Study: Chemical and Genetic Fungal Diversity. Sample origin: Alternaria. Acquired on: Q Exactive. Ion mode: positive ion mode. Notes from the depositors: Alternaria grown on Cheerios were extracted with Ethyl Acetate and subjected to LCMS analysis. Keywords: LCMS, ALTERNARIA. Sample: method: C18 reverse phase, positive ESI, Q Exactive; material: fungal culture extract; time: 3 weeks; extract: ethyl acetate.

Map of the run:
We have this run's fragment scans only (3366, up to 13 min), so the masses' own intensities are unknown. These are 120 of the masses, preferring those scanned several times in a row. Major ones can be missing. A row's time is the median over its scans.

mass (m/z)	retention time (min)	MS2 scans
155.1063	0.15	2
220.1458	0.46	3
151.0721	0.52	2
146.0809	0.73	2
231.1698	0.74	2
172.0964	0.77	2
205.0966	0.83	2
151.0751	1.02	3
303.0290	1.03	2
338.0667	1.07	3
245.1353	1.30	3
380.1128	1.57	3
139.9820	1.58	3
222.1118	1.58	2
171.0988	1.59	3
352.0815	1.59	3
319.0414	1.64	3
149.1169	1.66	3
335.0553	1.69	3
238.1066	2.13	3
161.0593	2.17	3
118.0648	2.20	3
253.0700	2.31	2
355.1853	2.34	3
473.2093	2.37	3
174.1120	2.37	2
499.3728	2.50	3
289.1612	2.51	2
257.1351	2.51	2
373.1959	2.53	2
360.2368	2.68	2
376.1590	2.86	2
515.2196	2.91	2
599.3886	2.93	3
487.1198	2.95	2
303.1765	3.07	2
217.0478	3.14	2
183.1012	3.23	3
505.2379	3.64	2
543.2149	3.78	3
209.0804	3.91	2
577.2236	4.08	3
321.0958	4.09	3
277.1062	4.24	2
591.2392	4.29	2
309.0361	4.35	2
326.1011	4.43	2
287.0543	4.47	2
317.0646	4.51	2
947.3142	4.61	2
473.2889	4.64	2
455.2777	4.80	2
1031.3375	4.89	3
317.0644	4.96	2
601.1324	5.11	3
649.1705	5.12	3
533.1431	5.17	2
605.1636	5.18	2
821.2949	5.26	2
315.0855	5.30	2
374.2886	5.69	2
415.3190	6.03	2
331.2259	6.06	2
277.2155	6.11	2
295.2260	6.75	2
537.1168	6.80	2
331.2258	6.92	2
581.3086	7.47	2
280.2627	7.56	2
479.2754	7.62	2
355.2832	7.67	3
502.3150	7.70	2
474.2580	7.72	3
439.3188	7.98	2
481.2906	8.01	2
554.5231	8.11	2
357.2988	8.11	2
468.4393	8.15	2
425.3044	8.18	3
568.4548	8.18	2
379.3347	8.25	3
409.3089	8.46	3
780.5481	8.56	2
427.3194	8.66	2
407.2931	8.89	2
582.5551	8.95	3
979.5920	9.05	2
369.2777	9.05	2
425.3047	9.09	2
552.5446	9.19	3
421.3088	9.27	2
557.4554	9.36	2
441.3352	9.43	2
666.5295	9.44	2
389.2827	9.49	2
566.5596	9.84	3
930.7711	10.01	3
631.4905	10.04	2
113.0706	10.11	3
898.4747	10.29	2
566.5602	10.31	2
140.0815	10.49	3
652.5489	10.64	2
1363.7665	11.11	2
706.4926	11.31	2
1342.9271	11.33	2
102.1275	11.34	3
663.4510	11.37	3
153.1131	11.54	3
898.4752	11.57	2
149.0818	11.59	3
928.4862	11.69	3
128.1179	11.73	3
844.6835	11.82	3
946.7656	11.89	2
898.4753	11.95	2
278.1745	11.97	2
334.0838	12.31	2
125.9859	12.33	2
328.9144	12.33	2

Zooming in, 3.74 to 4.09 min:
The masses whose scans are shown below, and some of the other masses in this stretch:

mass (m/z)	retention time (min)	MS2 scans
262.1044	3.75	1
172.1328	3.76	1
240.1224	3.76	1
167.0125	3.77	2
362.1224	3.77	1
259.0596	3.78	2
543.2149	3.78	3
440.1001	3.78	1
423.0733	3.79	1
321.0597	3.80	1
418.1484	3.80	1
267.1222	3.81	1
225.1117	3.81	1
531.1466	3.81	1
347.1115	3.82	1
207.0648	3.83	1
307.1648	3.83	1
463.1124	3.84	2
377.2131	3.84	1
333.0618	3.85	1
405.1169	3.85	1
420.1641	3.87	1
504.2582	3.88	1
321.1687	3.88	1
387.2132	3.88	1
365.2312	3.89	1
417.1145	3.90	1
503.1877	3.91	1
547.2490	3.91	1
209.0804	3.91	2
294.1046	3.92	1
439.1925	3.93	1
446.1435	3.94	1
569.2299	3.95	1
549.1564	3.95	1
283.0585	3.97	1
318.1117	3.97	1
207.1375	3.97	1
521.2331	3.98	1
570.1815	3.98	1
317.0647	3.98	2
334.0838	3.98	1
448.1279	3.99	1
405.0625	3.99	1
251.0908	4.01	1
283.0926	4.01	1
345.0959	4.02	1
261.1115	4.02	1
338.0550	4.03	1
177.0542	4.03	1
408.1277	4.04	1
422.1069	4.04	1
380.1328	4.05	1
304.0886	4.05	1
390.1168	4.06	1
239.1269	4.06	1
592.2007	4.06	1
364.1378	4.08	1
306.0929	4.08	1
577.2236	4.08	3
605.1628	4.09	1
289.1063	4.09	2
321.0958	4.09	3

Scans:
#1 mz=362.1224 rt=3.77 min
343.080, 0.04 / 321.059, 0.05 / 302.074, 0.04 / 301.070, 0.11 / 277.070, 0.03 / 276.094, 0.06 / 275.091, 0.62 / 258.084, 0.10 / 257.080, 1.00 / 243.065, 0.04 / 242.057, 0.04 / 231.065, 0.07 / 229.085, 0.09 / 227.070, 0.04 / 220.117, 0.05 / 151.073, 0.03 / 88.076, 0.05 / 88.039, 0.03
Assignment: The ion is C18H20NO7+.
Fragment ions:
- 88.076 C4H10NO+
- 227.070 C14H11O3+ (loss of C4H9NO4)
- 229.085 C14H13O3+ (loss of C4H7NO4)
- 231.065 C13H11O4+ (loss of C5H9NO3)
- 257.080 C15H13O4+ (loss of C3H7NO3)
- 275.091 C15H15O5+ (loss of C3H5NO2)
- 301.070 C16H13O6+ (loss of C2H7NO)

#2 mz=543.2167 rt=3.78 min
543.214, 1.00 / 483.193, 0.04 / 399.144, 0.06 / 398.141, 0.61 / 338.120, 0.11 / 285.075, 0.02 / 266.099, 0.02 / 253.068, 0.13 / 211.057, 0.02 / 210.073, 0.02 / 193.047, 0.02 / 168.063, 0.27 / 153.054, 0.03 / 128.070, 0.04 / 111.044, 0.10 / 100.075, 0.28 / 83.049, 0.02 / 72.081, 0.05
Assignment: Small ions: 128.070 C6H10NO2+, 111.044 C6H7O2+, 100.075 C5H10NO+, 72.081 C4H10N+. No formula scored well. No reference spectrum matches.

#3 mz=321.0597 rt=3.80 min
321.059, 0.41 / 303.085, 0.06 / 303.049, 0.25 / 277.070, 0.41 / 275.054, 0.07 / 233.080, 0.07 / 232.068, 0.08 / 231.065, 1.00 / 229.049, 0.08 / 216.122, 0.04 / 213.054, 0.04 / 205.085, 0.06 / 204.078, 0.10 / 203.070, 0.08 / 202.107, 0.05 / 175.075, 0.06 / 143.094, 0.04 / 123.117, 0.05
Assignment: Tentatively alternarian acid, COc1cc(O)c(C(=O)O)c(-c2c(C)cc(C(=O)O)oc2=O)c1 or a related isomer (C15H12O8, [M+H]+).
Fragment ions:
- 175.075 C11H11O2+ (loss of C4H2O6)
- 203.070 C12H11O3+ (loss of C3H2O5)
- 205.085 C12H13O3+ (loss of C3O5)
- 229.049 C13H9O4+ (loss of C2H4O4)
- 231.065 C13H11O4+ (loss of C2H2O4)
- 233.080 C13H13O4+ (loss of C2O4)
- 275.054 C14H11O6+ (loss of CH2O2)
- 277.070 C14H13O6+ (loss of CO2)
- 303.049 C15H11O7+ (loss of H2O)
- 321.059 precursor
Possible structures for C15H12O8 [M+H]+ (probability):
- alternarian acid, COc1cc(O)c(C(=O)O)c(-c2c(C)cc(C(=O)O)oc2=O)c1 (10%)
- Alternatain B, COc1cc(O)c(C(=O)O)c(-c2cc(=O)oc(C(=O)O)c2C)c1 (5%)
- not listed (85%)

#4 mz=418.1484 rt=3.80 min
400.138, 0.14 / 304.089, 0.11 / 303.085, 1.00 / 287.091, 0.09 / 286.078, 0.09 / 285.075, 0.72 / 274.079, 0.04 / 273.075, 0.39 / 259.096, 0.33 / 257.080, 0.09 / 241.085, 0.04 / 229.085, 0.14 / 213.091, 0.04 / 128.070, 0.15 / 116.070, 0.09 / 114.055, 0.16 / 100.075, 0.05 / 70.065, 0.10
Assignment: Likely formula C21H23NO8 ([M+H]+, ion C21H24NO8+).
Fragment ions:
- 70.065 C4H8N+
- 100.075 C5H10NO+
- 114.055 C5H8NO2+
- 116.070 C5H10NO2+
- 128.070 C6H10NO2+
- 229.085 C14H13O3+ (loss of C7H11NO5)
- 241.085 C15H13O3+ (loss of C6H11NO5)
- 257.080 C15H13O4+ (loss of C6H11NO4)
- 259.096 C15H15O4+ (loss of C6H9NO4)
- 273.075 C15H13O5+ (loss of C6H11NO3)
- 285.075 C16H13O5+ (loss of C5H11NO3)
- 287.091 C16H15O5+ (loss of C5H9NO3)
- 303.085 C16H15O6+ (loss of C5H9NO2)
- 400.138 C21H22NO7+ (loss of H2O)

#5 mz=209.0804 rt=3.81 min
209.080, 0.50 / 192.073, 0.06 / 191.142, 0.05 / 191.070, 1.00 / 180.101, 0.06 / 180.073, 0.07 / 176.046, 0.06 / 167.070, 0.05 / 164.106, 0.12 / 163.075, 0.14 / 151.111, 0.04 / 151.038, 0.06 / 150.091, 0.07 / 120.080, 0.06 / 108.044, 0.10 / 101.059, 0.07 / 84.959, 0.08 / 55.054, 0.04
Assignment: Likely formula C11H12O4 ([M+H]+, ion C11H13O4+).
Fragment ions:
- 101.059 C5H9O2+ (loss of C6H4O2)
- 151.038 C8H7O3+ (loss of C3H6O)
- 163.075 C10H11O2+ (loss of CH2O2)
- 167.070 C9H11O3+ (loss of C2H2O)
- 191.070 C11H11O3+ (loss of H2O)
- 209.080 precursor

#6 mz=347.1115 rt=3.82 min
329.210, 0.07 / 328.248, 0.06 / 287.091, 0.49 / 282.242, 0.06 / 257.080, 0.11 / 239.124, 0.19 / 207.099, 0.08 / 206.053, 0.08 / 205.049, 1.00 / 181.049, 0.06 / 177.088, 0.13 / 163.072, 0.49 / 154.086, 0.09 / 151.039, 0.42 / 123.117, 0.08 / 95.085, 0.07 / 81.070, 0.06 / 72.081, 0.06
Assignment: The ion is C18H19O7+.
Fragment ions:
- 81.070 C6H9+
- 95.085 C7H11+
- 151.039 C8H7O3+ (loss of C10H12O4)
- 181.049 C9H9O4+ (loss of C9H10O3)
- 205.049 C11H9O4+ (loss of C7H10O3)
- 257.080 C15H13O4+ (loss of C3H6O3)
- 287.091 C16H15O5+ (loss of C2H4O2)
Possible structures for C18H18O7 [M+H]+ (probability):
- CC(=O)C1(O)C(=O)C2=C(O)CC(C)(O)C=C2OC1c1ccc(O)cc1 (14%)
- not listed (86%)

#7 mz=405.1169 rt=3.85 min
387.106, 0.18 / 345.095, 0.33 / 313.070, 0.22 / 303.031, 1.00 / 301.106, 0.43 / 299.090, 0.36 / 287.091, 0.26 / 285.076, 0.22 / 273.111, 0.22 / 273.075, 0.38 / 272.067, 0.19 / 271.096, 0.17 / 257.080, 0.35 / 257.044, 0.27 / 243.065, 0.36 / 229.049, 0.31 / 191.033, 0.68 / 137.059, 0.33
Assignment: Best ion formula, uncertain: C20H21O9+.
Fragment ions:
- 137.059 C8H9O2+
- 191.033 C10H7O4+
- 229.049 C13H9O4+ (loss of C7H12O5)
- 243.065 C14H11O4+ (loss of C6H10O5)
- 257.044 C14H9O5+ (loss of C6H12O4)
- 257.080 C15H13O4+ (loss of C5H8O5)
- 271.096 C16H15O4+ (loss of C4H6O5)
- 272.067 C15H12O5+•
- 273.075 C15H13O5+ (loss of C5H8O4)
- 273.111 C16H17O4+ (loss of C4H4O5)
- 285.076 C16H13O5+ (loss of C4H8O4)
- 287.091 C16H15O5+ (loss of C4H6O4)
- 299.090 C17H15O5+ (loss of C3H6O4)
- 301.106 C17H17O5+ (loss of C3H4O4)
- 313.070 C17H13O6+ (loss of C3H8O3)
- 345.095 C18H17O7+ (loss of C2H4O2)
- 387.106 C20H19O8+ (loss of H2O)

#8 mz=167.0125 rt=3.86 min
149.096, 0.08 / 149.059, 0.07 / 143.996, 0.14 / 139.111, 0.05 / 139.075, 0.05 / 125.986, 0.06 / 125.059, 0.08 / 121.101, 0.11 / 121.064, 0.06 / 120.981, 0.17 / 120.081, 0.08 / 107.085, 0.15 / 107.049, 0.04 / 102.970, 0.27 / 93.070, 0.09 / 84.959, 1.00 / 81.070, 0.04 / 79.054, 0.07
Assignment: Reads as inorganic or metal-containing ion. This scan alone may not settle the call.

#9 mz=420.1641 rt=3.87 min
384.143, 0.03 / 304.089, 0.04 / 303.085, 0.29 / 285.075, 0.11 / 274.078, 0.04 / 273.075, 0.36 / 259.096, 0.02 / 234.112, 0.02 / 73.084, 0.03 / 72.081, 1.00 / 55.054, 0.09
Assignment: The ion is C21H26NO8+.
Fragment ions:
- 55.054 C4H7+
- 72.081 C4H10N+
- 273.075 C15H13O5+ (loss of C6H13NO3)
- 285.075 C16H13O5+ (loss of C5H13NO3)
- 303.085 C16H15O6+ (loss of C5H11NO2)

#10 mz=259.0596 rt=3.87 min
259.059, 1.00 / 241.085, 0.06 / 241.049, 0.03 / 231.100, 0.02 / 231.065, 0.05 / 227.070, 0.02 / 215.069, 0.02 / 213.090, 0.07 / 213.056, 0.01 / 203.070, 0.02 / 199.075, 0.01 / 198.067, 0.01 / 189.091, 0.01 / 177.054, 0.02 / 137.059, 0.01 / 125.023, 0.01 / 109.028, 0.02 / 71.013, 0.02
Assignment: Best ion formula, uncertain: C14H11O5+.
Fragment ions:
- 71.013 C3H3O2+ (loss of C11H8O3)
- 109.028 C6H5O2+ (loss of C8H6O3)
- 125.023 C6H5O3+ (loss of C8H6O2)
- 177.054 C10H9O3+ (loss of C4H2O2)
- 198.067 C13H10O2+•
- 203.070 C12H11O3+ (loss of C2O2)
- 215.069 C13H11O3+ (loss of CO2)
- 231.065 C13H11O4+ (loss of CO)
- 241.049 C14H9O4+ (loss of H2O)
- 259.059 precursor

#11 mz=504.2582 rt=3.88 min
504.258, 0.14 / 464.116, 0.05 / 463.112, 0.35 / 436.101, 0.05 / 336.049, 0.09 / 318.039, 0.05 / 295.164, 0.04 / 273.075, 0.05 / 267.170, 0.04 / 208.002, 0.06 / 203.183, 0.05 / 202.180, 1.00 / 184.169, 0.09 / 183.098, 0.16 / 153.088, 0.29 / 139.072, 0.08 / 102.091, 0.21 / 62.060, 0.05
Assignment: Small ions: 102.091 C5H12NO+, 62.060 C2H8NO+. No formula scored well. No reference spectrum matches.

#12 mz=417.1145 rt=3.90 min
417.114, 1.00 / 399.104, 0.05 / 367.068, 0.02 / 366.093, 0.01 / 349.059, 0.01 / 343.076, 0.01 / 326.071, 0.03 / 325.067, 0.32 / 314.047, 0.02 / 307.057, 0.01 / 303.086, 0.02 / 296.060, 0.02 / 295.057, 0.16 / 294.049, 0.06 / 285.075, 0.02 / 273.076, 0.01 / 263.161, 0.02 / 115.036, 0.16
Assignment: Likely formula C19H22O9 ([M+Na]+, ion C19H22NaO9+).
Fragment ions:
- 115.036 C3H8NaO3+
- 285.075 C16H13O5+
- 295.057 C15H12NaO5+ (loss of C4H10O4)
- 303.086 C16H15O6+ (loss of C3H7NaO3)
- 325.067 C16H14NaO6+ (loss of C3H8O3)
- 399.104 C19H20NaO8+ (loss of H2O)
- 417.114 precursor
Possible structures for C19H22O9 [M+Na]+ (probability):
- COc1cc(O)c(Oc2cc(C)cc(O)c2C(=O)OCC(O)CO)c(CO)c1 (in silico) (10%)
- not listed (90%)

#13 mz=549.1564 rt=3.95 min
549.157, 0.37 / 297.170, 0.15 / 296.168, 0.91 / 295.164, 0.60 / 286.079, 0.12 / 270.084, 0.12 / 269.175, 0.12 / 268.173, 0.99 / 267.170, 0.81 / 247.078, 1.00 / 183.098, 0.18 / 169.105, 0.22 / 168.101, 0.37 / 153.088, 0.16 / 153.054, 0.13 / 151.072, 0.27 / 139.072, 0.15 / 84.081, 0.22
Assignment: Small ions: 153.054 C8H9O3+, 84.081 C5H10N+. No formula scored well. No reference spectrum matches.

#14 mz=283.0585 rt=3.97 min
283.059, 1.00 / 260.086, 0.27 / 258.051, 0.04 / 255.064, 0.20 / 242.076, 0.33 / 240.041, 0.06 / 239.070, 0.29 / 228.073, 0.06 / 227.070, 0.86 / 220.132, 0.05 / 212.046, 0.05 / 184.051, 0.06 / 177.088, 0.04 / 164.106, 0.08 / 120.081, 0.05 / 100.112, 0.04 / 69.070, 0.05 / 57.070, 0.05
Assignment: Mass differences fit CO to 255.064, CO2 to 239.070. Small ions: 120.081 C8H10N+, 100.112 C6H14N+, 69.070 C5H9+, 57.070 C4H9+. No formula scored well. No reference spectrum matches.

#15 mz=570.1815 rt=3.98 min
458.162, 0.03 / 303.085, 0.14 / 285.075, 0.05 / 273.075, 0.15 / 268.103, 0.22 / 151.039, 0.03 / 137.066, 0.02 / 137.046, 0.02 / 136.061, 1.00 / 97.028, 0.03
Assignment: Small ions: 136.061 C5H6N5+. Candidate ion formulas, none certain: C26H28N5O10+, score 0.15. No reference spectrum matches.

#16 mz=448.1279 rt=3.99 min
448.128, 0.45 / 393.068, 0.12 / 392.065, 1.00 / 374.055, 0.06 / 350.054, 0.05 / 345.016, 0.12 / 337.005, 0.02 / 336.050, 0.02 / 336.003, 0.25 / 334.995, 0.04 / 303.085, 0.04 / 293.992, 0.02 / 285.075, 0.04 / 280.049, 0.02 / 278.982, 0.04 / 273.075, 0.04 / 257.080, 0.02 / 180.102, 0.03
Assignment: Reads as metal adduct ion.

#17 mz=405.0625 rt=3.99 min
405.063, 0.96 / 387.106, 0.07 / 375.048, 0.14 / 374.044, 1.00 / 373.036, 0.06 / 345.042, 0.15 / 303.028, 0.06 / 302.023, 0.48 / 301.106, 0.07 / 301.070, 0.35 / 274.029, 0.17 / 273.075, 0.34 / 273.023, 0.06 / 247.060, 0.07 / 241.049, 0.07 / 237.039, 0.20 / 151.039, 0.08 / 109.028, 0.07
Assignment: Best formula C19H16O8S as [M+H]+; not identified further.
Fragment ions:
- 109.028 C6H5O2+
- 151.039 C8H7O3+
- 237.039 C11H9O6+ (loss of C8H8O2S)
- 241.049 C14H9O4+ (loss of C5H8O4S)
- 247.060 C13H11O5+ (loss of C6H6O3S)
- 273.075 C15H13O5+ (loss of C4H4O3S)
- 274.029 C14H10O4S+•
- 301.070 C16H13O6+ (loss of C3H4O2S)
- 301.106 C17H17O5+ (loss of C2O3S)
- 302.023 C15H10O5S+•
- 345.042 C17H13O6S+ (loss of C2H4O2)
- 373.036 C18H13O7S+ (loss of CH4O)
- 374.044 C18H14O7S+•
- 405.063 precursor

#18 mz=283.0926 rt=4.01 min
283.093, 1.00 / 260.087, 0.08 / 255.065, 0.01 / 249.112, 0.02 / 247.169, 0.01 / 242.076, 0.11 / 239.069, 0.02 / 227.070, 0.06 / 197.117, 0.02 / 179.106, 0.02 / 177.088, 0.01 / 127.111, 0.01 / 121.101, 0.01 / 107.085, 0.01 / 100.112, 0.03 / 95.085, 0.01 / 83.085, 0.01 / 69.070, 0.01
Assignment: Best ion formula, uncertain: C15H16NaO4+. This scan alone may not settle the call.

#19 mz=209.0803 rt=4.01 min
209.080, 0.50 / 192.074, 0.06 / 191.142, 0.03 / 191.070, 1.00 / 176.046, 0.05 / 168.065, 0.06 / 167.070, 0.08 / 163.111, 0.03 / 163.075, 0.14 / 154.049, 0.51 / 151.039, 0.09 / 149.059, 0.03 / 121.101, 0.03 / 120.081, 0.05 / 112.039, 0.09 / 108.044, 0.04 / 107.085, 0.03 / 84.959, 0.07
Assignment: Likely formula C11H12O4 ([M+H]+, ion C11H13O4+).
Fragment ions:
- 151.039 C8H7O3+ (loss of C3H6O)
- 163.075 C10H11O2+ (loss of CH2O2)
- 167.070 C9H11O3+ (loss of C2H2O)
- 191.070 C11H11O3+ (loss of H2O)
- 209.080 precursor
Possible structures for C11H12O4 [M+H]+ (probability):
- 6-Methoxymellein, COc1cc(O)c2c(c1)CC(C)OC2=O (6%)
- Monaschromone, Cc1c(O)cc2c(c1O)C(=O)OC(C)C2 (4%)
- 2,4-dihydroxy-3-methyl-6-(2-oxopropyl)benzaldehyde, CC(=O)Cc1cc(O)c(C)c(O)c1C=O (3%)
- not listed (87%)

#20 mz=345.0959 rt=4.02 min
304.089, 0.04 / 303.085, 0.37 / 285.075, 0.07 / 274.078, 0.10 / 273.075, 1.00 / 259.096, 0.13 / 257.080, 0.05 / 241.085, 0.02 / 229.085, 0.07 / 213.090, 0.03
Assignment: Likely formula C18H16O7 ([M+H]+, ion C18H17O7+).
Fragment ions:
- 229.085 C14H13O3+ (loss of C4H4O4)
- 257.080 C15H13O4+ (loss of C3H4O3)
- 259.096 C15H15O4+ (loss of C3H2O3)
- 273.075 C15H13O5+ (loss of C3H4O2)
- 285.075 C16H13O5+ (loss of C2H4O2)
- 303.085 C16H15O6+ (loss of C2H2O)

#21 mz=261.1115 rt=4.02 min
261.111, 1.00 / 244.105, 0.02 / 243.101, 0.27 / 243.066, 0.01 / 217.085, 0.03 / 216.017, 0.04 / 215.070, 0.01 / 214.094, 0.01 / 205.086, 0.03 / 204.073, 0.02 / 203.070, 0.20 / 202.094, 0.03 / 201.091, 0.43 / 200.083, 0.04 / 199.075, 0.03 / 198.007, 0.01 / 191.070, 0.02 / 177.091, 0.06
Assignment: The ion is C15H17O4+.
Fragment ions:
- 177.091 C11H13O2+ (loss of C4H4O2)
- 191.070 C11H11O3+ (loss of C4H6O)
- 199.075 C13H11O2+ (loss of C2H6O2)
- 201.091 C13H13O2+ (loss of C2H4O2)
- 203.070 C12H11O3+ (loss of C3H6O)
- 205.086 C12H13O3+ (loss of C3H4O)
- 217.085 C13H13O3+ (loss of C2H4O)
- 243.101 C15H15O3+ (loss of H2O)
- 261.111 precursor

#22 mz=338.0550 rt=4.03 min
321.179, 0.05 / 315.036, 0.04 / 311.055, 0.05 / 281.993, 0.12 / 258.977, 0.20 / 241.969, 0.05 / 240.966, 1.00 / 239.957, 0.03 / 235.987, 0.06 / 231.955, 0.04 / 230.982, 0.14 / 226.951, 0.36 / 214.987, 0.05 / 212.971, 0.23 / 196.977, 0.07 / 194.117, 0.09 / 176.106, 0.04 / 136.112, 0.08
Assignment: Reads as inorganic or metal-containing ion.

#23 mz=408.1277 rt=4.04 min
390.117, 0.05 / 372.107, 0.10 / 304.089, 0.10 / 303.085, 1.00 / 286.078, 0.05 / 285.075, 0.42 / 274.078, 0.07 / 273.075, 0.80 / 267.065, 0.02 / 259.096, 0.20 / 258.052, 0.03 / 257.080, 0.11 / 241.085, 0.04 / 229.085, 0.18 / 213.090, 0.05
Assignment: Likely formula C19H21NO9 ([M+H]+, ion C19H22NO9+).
Fragment ions:
- 213.090 C14H13O2+ (loss of C5H9NO7)
- 229.085 C14H13O3+ (loss of C5H9NO6)
- 257.080 C15H13O4+ (loss of C4H9NO5)
- 259.096 C15H15O4+ (loss of C4H7NO5)
- 273.075 C15H13O5+ (loss of C4H9NO4)
- 285.075 C16H13O5+ (loss of C3H9NO4)
- 303.085 C16H15O6+ (loss of C3H7NO3)
- 372.107 C19H18NO7+ (loss of 2 H2O)
- 390.117 C19H20NO8+ (loss of H2O)
Possible structures for C19H21NO9 [M+H]+ (probability):
- COc1cc(O)c(Oc2cc(C)cc(O)c2C(=O)NC(CO)C(=O)O)c(CO)c1 (in silico) (20%)
- not listed (80%)

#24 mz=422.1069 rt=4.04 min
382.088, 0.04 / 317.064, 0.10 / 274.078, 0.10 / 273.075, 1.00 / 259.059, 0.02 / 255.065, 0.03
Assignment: The ion is C19H20NO10+.
Fragment ions:
- 273.075 C15H13O5+ (loss of C4H7NO5)
- 317.064 C16H13O7+ (loss of C3H7NO3)

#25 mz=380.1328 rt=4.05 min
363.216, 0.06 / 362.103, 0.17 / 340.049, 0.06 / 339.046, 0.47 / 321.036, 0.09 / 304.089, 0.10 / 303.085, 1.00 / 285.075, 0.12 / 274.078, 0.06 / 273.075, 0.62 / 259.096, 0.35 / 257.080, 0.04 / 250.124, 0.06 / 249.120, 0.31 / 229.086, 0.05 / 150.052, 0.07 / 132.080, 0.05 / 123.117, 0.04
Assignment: Likely formula C18H18O8 ([M+NH4]+, ion C18H22NO8+).
Fragment ions:
- 123.117 C9H15+
- 229.086 C14H13O3+ (loss of C4H9NO5)
- 257.080 C15H13O4+ (loss of C3H9NO4)
- 259.096 C15H15O4+ (loss of C3H7NO4)
- 273.075 C15H13O5+ (loss of C3H9NO3)
- 285.075 C16H13O5+
- 303.085 C16H15O6+ (loss of C2H7NO2)

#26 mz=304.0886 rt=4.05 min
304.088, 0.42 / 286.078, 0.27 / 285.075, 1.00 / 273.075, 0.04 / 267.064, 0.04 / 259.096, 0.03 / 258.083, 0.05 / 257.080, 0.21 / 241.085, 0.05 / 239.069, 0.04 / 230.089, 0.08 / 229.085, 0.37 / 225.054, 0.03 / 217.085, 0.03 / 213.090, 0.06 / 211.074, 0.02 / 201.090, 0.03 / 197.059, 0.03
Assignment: Best ion formula, uncertain: C16H15O6+. What was isolated is the M+1 isotope of that ion.

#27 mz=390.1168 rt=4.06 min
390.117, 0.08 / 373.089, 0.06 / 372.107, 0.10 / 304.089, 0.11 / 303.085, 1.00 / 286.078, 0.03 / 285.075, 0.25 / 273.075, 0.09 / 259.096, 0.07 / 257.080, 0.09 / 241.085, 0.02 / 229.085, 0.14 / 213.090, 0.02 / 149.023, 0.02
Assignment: Comes out with scan 23, and together they fit one molecule, C19H21NO9, as [M+H]+ there and [M+H-H2O]+ here. That would make the ion C19H20NO8+.
Fragment ions:
- 229.085 C14H13O3+ (loss of C5H7NO5)
- 257.080 C15H13O4+ (loss of C4H7NO4)
- 259.096 C15H15O4+ (loss of C4H5NO4)
- 273.075 C15H13O5+ (loss of C4H7NO3)
- 285.075 C16H13O5+ (loss of C3H7NO3)
- 303.085 C16H15O6+ (loss of C3H5NO2)
- 372.107 C19H18NO7+ (loss of H2O)
- 390.117 precursor

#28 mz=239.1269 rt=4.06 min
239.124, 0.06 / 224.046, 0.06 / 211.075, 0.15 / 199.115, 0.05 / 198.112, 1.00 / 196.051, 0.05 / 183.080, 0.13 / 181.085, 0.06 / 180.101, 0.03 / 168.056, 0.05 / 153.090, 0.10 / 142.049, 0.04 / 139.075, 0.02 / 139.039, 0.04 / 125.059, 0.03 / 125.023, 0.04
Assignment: The ion is C13H19O4+. This scan alone may not settle the call. Much of the strong signal is not assigned to this ion.

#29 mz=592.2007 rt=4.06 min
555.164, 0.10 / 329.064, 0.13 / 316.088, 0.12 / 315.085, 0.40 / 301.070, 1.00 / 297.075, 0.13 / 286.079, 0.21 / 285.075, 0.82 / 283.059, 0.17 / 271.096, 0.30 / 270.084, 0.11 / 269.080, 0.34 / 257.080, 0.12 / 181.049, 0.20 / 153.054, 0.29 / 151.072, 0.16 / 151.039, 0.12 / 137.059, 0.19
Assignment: Small ions: 153.054 C8H9O3+, 137.059 C8H9O2+. No formula scored well. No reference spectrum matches.

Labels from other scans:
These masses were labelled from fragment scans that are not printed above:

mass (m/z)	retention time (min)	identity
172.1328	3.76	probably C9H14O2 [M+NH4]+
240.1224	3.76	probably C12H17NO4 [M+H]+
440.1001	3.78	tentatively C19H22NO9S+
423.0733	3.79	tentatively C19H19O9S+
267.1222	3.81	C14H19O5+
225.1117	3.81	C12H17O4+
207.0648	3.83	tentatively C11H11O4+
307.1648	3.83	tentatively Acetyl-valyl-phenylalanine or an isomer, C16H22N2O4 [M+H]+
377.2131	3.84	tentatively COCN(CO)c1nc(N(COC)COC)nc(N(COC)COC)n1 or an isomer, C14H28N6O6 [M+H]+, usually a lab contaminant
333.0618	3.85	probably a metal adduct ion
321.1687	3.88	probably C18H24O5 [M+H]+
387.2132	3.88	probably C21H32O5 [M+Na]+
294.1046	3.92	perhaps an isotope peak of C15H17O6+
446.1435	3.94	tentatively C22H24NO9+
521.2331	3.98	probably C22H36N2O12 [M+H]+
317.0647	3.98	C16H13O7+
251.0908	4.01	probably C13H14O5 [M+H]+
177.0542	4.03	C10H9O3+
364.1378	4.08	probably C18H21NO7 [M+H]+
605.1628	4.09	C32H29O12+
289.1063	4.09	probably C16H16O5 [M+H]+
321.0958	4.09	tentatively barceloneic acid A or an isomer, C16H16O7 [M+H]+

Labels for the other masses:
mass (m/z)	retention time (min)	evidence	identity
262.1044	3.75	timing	probably [M+Na]+ of the molecule that gives 240.1224 (C12H17NO4)
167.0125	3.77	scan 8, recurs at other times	probably an inorganic or metal-containing ion (perhaps background, or a peak's tail)
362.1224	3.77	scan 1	C18H20NO7+
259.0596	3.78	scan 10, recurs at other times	tentatively C14H11O5+ (perhaps background, or a peak's tail)
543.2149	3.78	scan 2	not assigned
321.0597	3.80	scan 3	tentatively alternarian acid or an isomer, C15H12O8 [M+H]+
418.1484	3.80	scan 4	probably C21H23NO8 [M+H]+
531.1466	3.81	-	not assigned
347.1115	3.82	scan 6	C18H19O7+
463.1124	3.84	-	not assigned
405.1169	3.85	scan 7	tentatively C20H21O9+
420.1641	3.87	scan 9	C21H26NO8+
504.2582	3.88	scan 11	not assigned
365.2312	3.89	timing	probably [M+H]+ of the molecule that gives 387.2132 (C21H32O5)
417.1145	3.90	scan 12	probably C19H22O9 [M+Na]+
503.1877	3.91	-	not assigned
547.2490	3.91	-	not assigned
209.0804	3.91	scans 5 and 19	probably C11H12O4 [M+H]+
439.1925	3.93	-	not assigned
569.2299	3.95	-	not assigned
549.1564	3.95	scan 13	not assigned
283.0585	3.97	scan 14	not assigned
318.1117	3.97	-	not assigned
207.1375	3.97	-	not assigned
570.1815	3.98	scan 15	not assigned
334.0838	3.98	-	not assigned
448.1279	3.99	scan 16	probably a metal adduct ion
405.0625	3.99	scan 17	probably C19H16O8S [M+H]+
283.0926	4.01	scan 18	tentatively C15H16NaO4+
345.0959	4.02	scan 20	probably C18H16O7 [M+H]+
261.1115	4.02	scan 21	C15H17O4+
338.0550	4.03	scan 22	probably an inorganic or metal-containing ion
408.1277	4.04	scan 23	probably C19H21NO9 [M+H]+
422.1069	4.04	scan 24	C19H20NO10+
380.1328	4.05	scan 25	probably C18H18O8 [M+NH4]+
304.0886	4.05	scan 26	perhaps an isotope peak of C16H15O6+
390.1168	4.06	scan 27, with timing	probably [M+H-H2O]+ of the molecule that gives 408.1277 (C19H21NO9)
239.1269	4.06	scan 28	probably C13H19O4+ (the spectrum may be mixed)
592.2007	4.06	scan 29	not assigned
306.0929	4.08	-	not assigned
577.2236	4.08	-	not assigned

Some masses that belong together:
- At 3.76 min, 2 masses probably come from one molecule, C12H17NO4: 240.1224 [M+H]+ and 262.1044 [M+Na]+.
- At 3.88 min, 2 masses probably come from one molecule, C21H32O5: 387.2132 [M+Na]+ and 365.2312 [M+H]+.
- At 4.04 min, 2 masses probably come from one molecule, C19H21NO9: 408.1277 [M+H]+ and 390.1168 [M+H-H2O]+.